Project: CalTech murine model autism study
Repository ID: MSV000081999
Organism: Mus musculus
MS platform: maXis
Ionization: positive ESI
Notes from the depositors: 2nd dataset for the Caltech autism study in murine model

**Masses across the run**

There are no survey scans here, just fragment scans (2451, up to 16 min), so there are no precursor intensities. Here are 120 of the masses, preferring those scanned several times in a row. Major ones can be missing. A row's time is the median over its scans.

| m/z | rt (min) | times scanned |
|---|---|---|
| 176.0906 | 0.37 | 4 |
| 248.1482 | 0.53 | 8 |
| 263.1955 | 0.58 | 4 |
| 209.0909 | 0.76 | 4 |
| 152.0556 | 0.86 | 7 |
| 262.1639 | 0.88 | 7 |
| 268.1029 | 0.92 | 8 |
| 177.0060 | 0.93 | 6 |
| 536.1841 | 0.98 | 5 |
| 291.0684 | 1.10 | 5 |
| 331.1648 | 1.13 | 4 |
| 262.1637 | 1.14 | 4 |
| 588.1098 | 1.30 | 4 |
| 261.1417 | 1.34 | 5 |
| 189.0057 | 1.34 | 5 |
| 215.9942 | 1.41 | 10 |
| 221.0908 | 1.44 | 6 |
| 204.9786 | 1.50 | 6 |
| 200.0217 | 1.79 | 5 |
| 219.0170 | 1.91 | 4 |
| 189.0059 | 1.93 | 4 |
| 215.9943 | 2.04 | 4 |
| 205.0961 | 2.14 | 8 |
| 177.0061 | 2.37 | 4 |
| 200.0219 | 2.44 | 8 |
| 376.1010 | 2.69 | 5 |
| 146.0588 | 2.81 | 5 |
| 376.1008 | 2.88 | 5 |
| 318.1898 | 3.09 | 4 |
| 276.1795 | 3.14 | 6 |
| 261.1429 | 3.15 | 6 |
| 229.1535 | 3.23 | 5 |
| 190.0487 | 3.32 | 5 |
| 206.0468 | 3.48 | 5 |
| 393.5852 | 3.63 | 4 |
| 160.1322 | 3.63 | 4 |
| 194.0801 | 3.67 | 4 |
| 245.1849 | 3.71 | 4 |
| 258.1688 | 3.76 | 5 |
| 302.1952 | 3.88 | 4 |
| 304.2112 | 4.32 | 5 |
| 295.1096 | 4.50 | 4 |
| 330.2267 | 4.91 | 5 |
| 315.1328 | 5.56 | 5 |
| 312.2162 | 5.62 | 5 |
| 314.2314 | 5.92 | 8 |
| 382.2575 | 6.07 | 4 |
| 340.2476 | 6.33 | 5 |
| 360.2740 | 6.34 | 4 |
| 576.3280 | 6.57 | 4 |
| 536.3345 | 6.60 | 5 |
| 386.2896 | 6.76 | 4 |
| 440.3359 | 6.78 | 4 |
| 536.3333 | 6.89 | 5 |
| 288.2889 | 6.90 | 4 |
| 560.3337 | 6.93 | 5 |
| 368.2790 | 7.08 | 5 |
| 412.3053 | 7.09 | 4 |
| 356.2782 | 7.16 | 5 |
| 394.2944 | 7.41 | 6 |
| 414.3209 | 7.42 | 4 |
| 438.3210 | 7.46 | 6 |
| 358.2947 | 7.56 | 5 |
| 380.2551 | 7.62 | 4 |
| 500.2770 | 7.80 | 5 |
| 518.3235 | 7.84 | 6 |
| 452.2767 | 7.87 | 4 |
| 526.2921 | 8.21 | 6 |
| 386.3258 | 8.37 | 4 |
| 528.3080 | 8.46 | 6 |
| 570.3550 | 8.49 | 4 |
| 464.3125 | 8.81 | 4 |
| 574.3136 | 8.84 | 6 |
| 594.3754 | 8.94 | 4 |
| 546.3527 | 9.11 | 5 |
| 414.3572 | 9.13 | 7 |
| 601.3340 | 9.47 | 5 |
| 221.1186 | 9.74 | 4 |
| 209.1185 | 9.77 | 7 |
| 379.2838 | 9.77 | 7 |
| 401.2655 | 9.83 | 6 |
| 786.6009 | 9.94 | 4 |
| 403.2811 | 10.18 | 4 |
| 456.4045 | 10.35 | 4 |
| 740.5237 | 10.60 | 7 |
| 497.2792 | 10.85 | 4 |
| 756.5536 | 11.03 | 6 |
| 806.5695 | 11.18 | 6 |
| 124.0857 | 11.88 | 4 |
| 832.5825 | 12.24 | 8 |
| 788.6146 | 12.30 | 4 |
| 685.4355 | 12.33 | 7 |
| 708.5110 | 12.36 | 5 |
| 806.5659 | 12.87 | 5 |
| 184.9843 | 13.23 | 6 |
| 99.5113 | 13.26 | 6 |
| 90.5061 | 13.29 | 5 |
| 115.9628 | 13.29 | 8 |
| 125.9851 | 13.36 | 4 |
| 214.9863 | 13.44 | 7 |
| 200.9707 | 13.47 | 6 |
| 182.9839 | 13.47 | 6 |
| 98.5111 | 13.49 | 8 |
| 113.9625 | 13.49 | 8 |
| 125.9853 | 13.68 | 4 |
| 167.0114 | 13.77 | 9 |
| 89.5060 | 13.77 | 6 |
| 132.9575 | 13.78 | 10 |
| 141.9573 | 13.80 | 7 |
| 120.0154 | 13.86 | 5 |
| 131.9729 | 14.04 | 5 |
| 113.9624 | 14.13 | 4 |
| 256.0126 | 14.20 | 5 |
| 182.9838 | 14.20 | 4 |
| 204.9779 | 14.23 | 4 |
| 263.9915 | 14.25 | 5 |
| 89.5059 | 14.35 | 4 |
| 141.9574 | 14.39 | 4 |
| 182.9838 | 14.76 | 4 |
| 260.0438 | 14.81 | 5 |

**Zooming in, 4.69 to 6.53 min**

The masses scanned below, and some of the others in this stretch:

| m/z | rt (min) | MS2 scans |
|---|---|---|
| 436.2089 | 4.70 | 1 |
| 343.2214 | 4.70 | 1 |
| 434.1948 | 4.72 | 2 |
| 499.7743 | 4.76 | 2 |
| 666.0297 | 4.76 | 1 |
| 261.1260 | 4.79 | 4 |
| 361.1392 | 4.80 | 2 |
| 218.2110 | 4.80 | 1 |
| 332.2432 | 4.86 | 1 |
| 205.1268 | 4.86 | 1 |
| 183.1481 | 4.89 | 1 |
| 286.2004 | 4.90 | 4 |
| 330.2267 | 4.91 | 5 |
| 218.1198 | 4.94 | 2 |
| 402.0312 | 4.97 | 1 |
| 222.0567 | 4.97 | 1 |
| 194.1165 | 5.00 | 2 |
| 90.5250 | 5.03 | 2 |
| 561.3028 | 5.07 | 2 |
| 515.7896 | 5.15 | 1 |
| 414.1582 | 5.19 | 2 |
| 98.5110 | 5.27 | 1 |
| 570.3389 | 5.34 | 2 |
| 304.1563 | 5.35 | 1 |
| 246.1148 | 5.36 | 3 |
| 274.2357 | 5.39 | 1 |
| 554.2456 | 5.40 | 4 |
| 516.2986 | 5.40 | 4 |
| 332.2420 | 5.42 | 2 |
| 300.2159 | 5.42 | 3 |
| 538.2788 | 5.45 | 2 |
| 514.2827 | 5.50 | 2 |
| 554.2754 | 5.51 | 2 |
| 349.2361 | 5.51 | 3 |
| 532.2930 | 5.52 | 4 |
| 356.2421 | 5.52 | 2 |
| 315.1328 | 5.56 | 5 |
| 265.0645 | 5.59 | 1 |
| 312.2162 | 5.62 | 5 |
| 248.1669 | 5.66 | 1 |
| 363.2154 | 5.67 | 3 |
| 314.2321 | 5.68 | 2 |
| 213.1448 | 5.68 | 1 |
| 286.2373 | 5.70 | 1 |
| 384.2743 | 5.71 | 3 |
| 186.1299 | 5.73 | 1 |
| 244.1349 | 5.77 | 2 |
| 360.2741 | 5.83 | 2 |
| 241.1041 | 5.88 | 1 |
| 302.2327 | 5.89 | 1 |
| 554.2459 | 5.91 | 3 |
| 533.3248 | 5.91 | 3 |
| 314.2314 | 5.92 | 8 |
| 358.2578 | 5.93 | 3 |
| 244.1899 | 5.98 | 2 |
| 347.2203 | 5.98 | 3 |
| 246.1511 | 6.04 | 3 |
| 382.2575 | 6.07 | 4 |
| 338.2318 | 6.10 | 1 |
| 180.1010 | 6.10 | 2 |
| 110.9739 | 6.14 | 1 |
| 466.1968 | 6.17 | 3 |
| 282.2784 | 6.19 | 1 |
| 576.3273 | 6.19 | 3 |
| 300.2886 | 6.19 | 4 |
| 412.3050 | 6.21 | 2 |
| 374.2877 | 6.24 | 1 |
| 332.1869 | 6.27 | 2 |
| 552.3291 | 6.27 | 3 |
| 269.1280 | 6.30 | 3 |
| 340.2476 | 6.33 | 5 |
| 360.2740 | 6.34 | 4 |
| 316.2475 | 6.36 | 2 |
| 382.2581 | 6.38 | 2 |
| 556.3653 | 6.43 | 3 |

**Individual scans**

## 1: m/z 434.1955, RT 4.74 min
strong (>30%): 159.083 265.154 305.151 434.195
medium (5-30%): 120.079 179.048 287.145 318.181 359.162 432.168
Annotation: Likely formula C18H31N3O7S ([M+H]+, ion C18H32N3O7S+). Likely class: Carboxylic acids and derivatives. This scan alone may not settle the call.
Assigned peaks:
- m/z 434.195 precursor
- m/z 359.162 C16H27N2O5S+ (C2H5NO2 lost)
- m/z 305.151 C13H25N2O4S+
- m/z 287.145 C14H23O6+
- m/z 159.083 C8H15OS+
- m/z 120.079 C8H10N+
Ranked candidates for C18H31N3O7S [M+H]+:
- CCCCCC(=O)CCSCC(NC(=O)CCC(N)C(=O)O)C(=O)NCC(=O)O (in silico) (15%)
- something else (85%)

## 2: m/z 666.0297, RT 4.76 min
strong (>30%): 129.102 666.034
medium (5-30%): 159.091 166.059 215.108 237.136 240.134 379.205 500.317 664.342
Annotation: Low-mass fragments fit 129.102 C6H13N2O+.

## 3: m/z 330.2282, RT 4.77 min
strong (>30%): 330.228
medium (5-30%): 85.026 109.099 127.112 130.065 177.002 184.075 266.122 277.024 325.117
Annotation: Low-mass fragments fit 127.112 C8H15O+.

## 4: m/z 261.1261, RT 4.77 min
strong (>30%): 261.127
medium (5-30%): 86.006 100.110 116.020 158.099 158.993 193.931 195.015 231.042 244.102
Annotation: Ion formula probably C11H21N2O3S+.

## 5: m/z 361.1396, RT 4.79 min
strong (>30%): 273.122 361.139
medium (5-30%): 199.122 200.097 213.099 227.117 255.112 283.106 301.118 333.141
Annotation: Likely formula C18H20N2O6 ([M+H]+, ion C18H21N2O6+).
Assigned peaks:
- m/z 361.139 precursor
- m/z 333.141 C17H21N2O5+ (CO lost)
- m/z 301.118 C16H17N2O4+ (C2H4O2 lost)
- m/z 283.106 C16H15N2O3+ (C2H6O3 lost)
- m/z 273.122 C15H17N2O3+ (C3H4O3 lost)
- m/z 255.112 C15H15N2O2+
- m/z 227.117 C14H15N2O+
- m/z 213.099 C13H13N2O+
- m/z 199.122 C13H15N2+

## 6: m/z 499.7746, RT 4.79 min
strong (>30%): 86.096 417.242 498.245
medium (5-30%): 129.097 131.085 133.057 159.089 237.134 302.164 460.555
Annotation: Low-mass fragments fit 131.085 C10H11+, 86.096 C5H12N+.

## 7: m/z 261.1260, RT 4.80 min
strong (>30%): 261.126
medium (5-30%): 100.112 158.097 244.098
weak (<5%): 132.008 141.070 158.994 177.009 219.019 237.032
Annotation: Ion formula probably C11H21N2O3S+. This scan alone may not settle the call.
Assigned peaks:
- m/z 261.126 precursor
- m/z 244.098 C11H18NO3S+ (NH3 lost)
- m/z 158.097 C8H16NS+
- m/z 100.112 C6H14N+

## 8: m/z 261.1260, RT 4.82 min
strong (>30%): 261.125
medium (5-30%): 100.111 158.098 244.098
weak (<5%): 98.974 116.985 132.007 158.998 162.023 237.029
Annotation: Ion formula probably C11H21N2O3S+.
Assigned peaks:
- m/z 261.125 precursor
- m/z 244.098 C11H18NO3S+ (NH3 lost)
- m/z 158.098 C8H16NS+
- m/z 100.111 C6H14N+
Ranked candidates for C11H20N2O3S [M+H]+:
- 2-[(2-pentyl-1,3-thiazolidine-4-carbonyl)amino]acetic acid, CCCCCC1NC(C(=O)NCC(=O)O)CS1 (6%)
- CC1CCN(C(=O)CSCC(N)C(=O)O)CC1 (4%)
- something else (90%)

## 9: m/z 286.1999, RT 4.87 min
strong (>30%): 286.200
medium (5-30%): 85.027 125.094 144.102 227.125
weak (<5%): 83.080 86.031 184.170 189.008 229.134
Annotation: [M+H]+ of CAR 8:1, C15H27NO4 (rule-based lipid annotation).
Assigned peaks:
- m/z 286.200 precursor
- m/z 227.125 C12H19O4+ (C3H9N lost)
- m/z 144.102 C7H14NO2+
- m/z 125.094 C8H13O+
- m/z 85.027 C4H5O2+

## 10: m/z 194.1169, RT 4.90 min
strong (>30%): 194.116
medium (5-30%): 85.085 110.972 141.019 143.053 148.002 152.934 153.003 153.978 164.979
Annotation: Ion formula probably C11H16NO2+.

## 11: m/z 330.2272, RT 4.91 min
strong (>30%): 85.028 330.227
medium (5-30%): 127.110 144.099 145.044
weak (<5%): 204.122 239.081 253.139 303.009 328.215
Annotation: Ion formula probably C17H32NO5+. Likely class: Fatty Acyls.
Assigned peaks:
- m/z 330.227 precursor
- m/z 204.122 C9H18NO4+
- m/z 127.110 C8H15O+
- m/z 85.028 C4H5O2+

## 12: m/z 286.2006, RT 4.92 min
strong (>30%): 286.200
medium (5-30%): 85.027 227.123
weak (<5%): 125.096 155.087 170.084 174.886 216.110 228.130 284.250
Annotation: Composition C15H28NO4+; not identified further.

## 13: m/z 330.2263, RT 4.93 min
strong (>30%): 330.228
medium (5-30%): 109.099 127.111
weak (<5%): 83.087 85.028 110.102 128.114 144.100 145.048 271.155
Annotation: Likely formula C17H31NO5 ([M+H]+, ion C17H32NO5+). Likely class: Fatty Acyls. This scan alone may not settle the call.
Assigned peaks:
- m/z 330.228 precursor
- m/z 145.048 C6H9O4+
- m/z 144.100 C7H14NO2+
- m/z 127.111 C8H15O+
- m/z 109.099 C8H13+
- m/z 85.028 C4H5O2+

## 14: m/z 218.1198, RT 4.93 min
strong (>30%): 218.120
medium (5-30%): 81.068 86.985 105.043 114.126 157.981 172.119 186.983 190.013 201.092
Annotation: Ion formula probably C10H20NO2S+. This scan alone may not settle the call.

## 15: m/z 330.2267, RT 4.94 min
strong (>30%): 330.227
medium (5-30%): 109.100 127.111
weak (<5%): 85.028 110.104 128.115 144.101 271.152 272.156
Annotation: Likely formula C17H31NO5 ([M+H]+, ion C17H32NO5+).
Assigned peaks:
- m/z 330.227 precursor
- m/z 271.152 C14H23O5+ (C3H9N lost)
- m/z 144.101 C7H14NO2+
- m/z 127.111 C8H15O+
- m/z 109.100 C8H13+
- m/z 85.028 C4H5O2+

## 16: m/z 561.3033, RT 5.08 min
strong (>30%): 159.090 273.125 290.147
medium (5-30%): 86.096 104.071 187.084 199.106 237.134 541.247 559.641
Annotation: Low-mass fragments fit 104.071 C4H10NO2+, 86.096 C5H12N+.

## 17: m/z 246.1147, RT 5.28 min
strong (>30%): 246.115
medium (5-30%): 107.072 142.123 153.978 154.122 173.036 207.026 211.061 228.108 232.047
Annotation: Ion formula probably C11H20NO3S+. This scan alone may not settle the call.

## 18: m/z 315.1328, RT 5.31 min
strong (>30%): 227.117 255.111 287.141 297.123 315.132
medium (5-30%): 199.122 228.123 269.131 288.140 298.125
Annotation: [M+H]+ of C17H18N2O4; a weak lead is C=CC1=C(C)C(=O)NC1=Cc1[nH]c(C=O)c(CCC(=O)O)c1C or something close to it. Likely class: Tetrapyrroles and derivatives.
Assigned peaks:
- m/z 315.132 precursor
- m/z 297.123 C17H17N2O3+ (H2O lost)
- m/z 255.111 C15H15N2O2+ (C2H4O2 lost)
- m/z 227.117 C14H15N2O+ (C3H4O3 lost)
- m/z 199.122 C13H15N2+
Ranked candidates for C17H18N2O4 [M+H]+:
- C=CC1=C(C)C(=O)NC1=Cc1[nH]c(C=O)c(CCC(=O)O)c1C (41%)
- C=CC1=C(C)C(=Cc2[nH]c(C=O)c(CCC(=O)O)c2C)NC1=O (23%)
- something else (36%)

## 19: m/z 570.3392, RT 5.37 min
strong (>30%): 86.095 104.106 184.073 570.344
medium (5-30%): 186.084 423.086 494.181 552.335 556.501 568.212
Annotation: Low-mass fragments fit 104.106 C5H14NO+, 86.095 C5H12N+.

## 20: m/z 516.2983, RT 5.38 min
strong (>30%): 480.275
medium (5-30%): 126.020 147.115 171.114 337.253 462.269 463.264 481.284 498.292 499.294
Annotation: C26H45NO7S, [M+H]+: taurohyocholic acid or an isomer (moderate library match). C12CCC3(C)C(C(C)CCC(=O)NCCS(=O)(=O)O)CCC3C1C(O)C(O)C1CC(O)CCC12C. Class: Steroids and steroid derivatives.
Assigned peaks:
- m/z 480.275 C26H42NO5S+ (2 H2O lost)
- m/z 126.020 C2H8NO3S+

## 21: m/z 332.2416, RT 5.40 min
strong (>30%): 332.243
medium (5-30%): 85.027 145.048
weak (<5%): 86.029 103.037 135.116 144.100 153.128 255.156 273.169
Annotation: Level 3: CAR 10:0;O | C17H33NO5 | [M+H]+. The places of the oxygens and of any double bond are not determined.
Assigned peaks:
- m/z 332.243 precursor
- m/z 273.169 C14H25O5+ (C3H9N lost)
- m/z 255.156 C14H23O4+
- m/z 153.128 C10H17O+
- m/z 145.048 C6H9O4+
- m/z 144.100 C7H14NO2+
- m/z 135.116 C10H15+
- m/z 103.037 C4H7O3+
- m/z 85.027 C4H5O2+

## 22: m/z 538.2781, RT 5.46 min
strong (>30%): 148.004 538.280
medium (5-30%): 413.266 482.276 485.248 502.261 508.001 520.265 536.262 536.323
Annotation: Elutes with scan 20, and together they fit one molecule, C26H45NO7S, as [M+H]+ there and [M+Na]+ here. That would make the ion C26H45NNaO7S+.
Assigned peaks:
- m/z 538.280 precursor
- m/z 520.265 C26H43NNaO6S+ (H2O lost)
- m/z 485.248 C23H42NaO7S+ (C3H3N lost)

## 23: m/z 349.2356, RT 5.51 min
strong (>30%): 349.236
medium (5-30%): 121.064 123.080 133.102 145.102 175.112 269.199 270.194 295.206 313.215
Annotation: Ion formula probably C21H33O4+.

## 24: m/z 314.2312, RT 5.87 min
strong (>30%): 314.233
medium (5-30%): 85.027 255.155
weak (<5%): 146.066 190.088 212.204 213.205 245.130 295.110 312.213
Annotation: Lipid: CAR 10:1 (C17H31NO4, [M+H]+). Double-bond position and branching are not determined.
Assigned peaks:
- m/z 314.233 precursor
- m/z 255.155 C14H23O4+ (C3H9N lost)
- m/z 85.027 C4H5O2+

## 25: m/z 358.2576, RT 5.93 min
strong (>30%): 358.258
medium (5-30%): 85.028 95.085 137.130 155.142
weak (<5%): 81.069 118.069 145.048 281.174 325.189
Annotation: Composition C19H36NO5+; not identified further.
Assigned peaks:
- m/z 358.258 precursor
- m/z 281.174 C16H25O4+
- m/z 155.142 C10H19O+
- m/z 145.048 C6H9O4+
- m/z 95.085 C7H11+
- m/z 85.028 C4H5O2+
- m/z 81.069 C6H9+

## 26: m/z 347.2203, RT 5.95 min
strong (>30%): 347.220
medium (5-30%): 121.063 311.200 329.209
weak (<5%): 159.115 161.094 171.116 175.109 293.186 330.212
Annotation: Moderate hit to Corticosterone, CC12CCC(=O)C=C1CCC1C2C(O)CC2(C)C(C(=O)CO)CCC12; C21H30O4 as [M+H]+. The formula is firmer than the structure. Belongs to Lipids and lipid-like molecules > Steroids and steroid derivatives.
Assigned peaks:
- m/z 347.220 precursor
- m/z 329.209 C21H29O3+ (H2O lost)
- m/z 311.200 C21H27O2+ (2 H2O lost)
- m/z 293.186 C21H25O+ (3 H2O lost)
- m/z 175.109 C12H15O+
- m/z 171.116 C13H15+
- m/z 161.094 C11H13O+
- m/z 159.115 C12H15+
- m/z 121.063 C8H9O+

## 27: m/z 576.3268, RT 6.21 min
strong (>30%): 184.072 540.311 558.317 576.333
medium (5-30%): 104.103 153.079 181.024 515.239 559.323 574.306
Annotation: Ion formula probably C28H51NO9P+. This scan alone may not settle the call.
Assigned peaks:
- m/z 558.317 C28H49NO8P+ (H2O lost)
- m/z 184.072 C5H15NO4P+
- m/z 181.024 C5H10O5P+

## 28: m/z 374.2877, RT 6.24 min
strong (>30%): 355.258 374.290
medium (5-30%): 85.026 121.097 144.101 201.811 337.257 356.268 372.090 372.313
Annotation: [M+H]+ of CAR 13:0;O, C20H39NO5 (rule-based lipid annotation).
Assigned peaks:
- m/z 374.290 precursor
- m/z 144.101 C7H14NO2+
- m/z 85.026 C4H5O2+

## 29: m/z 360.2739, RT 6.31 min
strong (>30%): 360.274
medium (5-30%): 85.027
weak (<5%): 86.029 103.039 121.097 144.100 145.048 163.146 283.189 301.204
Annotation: Fragments are those of a acylcarnitine. Mass fits CAR 12:0;O, C19H37NO5, as [M+H]+. The places of the oxygens and of any double bond are not determined.
Assigned peaks:
- m/z 360.274 precursor
- m/z 283.189 C16H27O4+
- m/z 163.146 C12H19+
- m/z 145.048 C6H9O4+
- m/z 144.100 C7H14NO2+
- m/z 103.039 C4H7O3+
- m/z 85.027 C4H5O2+

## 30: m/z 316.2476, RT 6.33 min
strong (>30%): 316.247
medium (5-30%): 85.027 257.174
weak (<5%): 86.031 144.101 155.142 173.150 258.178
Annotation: [M+H]+ of CAR 10:0, C17H33NO4 (rule-based lipid annotation).
Assigned peaks:
- m/z 316.247 precursor
- m/z 257.174 C14H25O4+ (C3H9N lost)
- m/z 155.142 C10H19O+
- m/z 144.101 C7H14NO2+
- m/z 85.027 C4H5O2+

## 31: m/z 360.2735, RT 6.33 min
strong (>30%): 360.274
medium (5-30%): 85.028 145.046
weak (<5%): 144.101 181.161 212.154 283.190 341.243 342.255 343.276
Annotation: Level 3: CAR 12:0;O | C19H37NO5 | [M+H]+.
Assigned peaks:
- m/z 360.274 precursor
- m/z 283.190 C16H27O4+
- m/z 144.101 C7H14NO2+
- m/z 85.028 C4H5O2+

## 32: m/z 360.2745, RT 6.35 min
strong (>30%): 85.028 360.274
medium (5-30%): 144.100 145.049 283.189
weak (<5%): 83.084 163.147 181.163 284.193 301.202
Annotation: [M+H]+ of CAR 12:0;O, C19H37NO5 (rule-based lipid annotation). The places of the oxygens and of any double bond are not determined.
Assigned peaks:
- m/z 360.274 precursor
- m/z 301.202 C16H29O5+ (C3H9N lost)
- m/z 283.189 C16H27O4+
- m/z 163.147 C12H19+
- m/z 145.049 C6H9O4+
- m/z 144.100 C7H14NO2+
- m/z 85.028 C4H5O2+
- m/z 83.084 C6H11+

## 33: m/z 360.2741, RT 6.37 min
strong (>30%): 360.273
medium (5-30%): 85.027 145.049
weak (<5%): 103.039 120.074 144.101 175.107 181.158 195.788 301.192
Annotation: Lipid: CAR 12:0;O (C19H37NO5, [M+H]+). The places of the oxygens and of any double bond are not determined.
Assigned peaks:
- m/z 360.273 precursor
- m/z 181.158 C12H21O+
- m/z 145.049 C6H9O4+
- m/z 144.101 C7H14NO2+
- m/z 103.039 C4H7O3+
- m/z 85.027 C4H5O2+

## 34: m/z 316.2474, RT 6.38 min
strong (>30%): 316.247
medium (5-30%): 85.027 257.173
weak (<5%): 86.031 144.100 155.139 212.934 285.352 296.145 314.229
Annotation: Fragments are those of a acylcarnitine. Mass fits CAR 10:0, C17H33NO4, as [M+H]+.
Assigned peaks:
- m/z 316.247 precursor
- m/z 257.173 C14H25O4+ (C3H9N lost)
- m/z 144.100 C7H14NO2+
- m/z 85.027 C4H5O2+

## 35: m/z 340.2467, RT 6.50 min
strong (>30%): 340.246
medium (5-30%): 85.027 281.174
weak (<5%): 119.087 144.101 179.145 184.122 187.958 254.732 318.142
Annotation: [M+H]+ of CAR 12:2, C19H33NO4 (rule-based lipid annotation). The chain is known only by its carbons and double bonds.
Assigned peaks:
- m/z 340.246 precursor
- m/z 281.174 C16H25O4+ (C3H9N lost)
- m/z 144.101 C7H14NO2+
- m/z 85.027 C4H5O2+

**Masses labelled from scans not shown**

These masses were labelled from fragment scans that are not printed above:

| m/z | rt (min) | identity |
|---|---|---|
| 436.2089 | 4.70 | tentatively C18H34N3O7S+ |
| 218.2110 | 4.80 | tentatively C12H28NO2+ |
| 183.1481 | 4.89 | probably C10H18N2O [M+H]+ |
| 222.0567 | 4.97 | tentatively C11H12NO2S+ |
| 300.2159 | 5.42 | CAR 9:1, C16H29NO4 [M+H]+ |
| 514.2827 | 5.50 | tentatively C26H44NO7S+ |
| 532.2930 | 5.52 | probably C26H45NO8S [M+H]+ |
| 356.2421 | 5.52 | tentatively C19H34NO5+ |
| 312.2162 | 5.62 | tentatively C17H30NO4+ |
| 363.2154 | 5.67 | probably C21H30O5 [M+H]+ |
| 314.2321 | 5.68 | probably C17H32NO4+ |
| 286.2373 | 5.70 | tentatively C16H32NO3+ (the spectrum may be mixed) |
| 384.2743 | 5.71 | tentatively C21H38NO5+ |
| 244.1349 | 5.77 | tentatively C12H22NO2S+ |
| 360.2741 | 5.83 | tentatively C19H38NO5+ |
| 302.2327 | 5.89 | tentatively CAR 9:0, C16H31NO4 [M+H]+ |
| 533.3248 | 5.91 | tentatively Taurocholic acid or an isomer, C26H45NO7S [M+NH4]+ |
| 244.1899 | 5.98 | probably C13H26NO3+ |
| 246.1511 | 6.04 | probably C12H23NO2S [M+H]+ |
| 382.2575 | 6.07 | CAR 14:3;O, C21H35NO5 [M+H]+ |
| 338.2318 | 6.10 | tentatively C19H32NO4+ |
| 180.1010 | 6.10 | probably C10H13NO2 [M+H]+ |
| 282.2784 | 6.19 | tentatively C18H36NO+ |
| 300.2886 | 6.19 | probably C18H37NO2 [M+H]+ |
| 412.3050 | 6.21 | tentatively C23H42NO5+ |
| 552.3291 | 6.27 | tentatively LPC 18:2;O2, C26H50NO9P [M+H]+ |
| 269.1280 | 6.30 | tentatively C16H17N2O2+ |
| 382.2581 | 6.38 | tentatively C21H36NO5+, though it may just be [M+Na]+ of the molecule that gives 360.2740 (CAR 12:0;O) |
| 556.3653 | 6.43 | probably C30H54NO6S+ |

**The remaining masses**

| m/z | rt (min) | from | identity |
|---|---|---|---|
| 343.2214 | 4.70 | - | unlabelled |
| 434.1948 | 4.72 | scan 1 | probably C18H31N3O7S [M+H]+ |
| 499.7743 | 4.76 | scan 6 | unlabelled |
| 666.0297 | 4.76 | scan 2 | unlabelled |
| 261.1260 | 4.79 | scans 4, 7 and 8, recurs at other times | tentatively C11H21N2O3S+ (perhaps background, or a peak's tail) |
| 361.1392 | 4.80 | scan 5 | probably C18H20N2O6 [M+H]+ |
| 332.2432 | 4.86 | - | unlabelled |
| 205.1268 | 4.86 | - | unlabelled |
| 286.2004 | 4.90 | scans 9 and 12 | CAR 8:1, C15H27NO4 [M+H]+ |
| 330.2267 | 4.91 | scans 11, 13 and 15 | probably C17H31NO5 [M+H]+ |
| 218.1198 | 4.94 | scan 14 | tentatively C10H20NO2S+ |
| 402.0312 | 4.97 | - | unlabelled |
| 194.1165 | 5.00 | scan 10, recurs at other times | tentatively C11H16NO2+ (perhaps background, or a peak's tail) |
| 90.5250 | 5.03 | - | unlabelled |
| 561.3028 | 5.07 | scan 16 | unlabelled |
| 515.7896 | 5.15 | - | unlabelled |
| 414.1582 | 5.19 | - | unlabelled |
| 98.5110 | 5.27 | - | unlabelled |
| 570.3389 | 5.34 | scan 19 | unlabelled |
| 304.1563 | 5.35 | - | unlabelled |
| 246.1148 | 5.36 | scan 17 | tentatively C11H20NO3S+ |
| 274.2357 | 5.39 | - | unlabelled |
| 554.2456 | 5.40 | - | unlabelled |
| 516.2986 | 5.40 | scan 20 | tentatively taurohyocholic acid or an isomer, C26H45NO7S [M+H]+ |
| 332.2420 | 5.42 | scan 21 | CAR 10:0;O, C17H33NO5 [M+H]+ |
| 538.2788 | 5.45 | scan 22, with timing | probably [M+Na]+ of the molecule that gives 516.2986 (tentatively taurohyocholic acid or an isomer) |
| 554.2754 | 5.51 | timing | probably [M+Na]+ of the molecule that gives 532.2930 (C26H45NO8S) |
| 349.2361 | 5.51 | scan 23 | tentatively C21H33O4+ |
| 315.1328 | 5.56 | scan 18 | tentatively C=CC1=C(C)C(=O)NC1=Cc1[nH]c(C=O)c(CCC(=O)O)c1C or an isomer, C17H18N2O4 [M+H]+ |
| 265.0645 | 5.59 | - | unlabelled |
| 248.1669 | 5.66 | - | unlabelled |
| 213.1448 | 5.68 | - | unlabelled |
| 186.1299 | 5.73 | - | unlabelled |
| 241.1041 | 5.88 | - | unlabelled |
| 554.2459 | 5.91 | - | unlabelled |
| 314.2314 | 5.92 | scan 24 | CAR 10:1, C17H31NO4 [M+H]+ |
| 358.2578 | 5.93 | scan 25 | C19H36NO5+ |
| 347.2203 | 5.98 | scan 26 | tentatively Corticosterone or an isomer, C21H30O4 [M+H]+ |
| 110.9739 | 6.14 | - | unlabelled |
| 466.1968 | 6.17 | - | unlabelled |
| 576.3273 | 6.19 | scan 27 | tentatively C28H51NO9P+ |
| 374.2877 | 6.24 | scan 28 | CAR 13:0;O, C20H39NO5 [M+H]+ |
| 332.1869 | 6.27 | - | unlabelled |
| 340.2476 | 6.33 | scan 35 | CAR 12:2, C19H33NO4 [M+H]+ |
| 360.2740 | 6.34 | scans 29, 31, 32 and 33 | CAR 12:0;O, C19H37NO5 [M+H]+ |
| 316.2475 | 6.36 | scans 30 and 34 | CAR 10:0, C17H33NO4 [M+H]+ |

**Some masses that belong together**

- At 5.40 min, 2 masses probably come from one molecule, tentatively taurohyocholic acid or an isomer (C26H45NO7S): 516.2986 [M+H]+ and 538.2788 [M+Na]+.
- At 5.52 min, 2 masses probably come from one molecule, C26H45NO8S: 532.2930 [M+H]+ and 554.2754 [M+Na]+.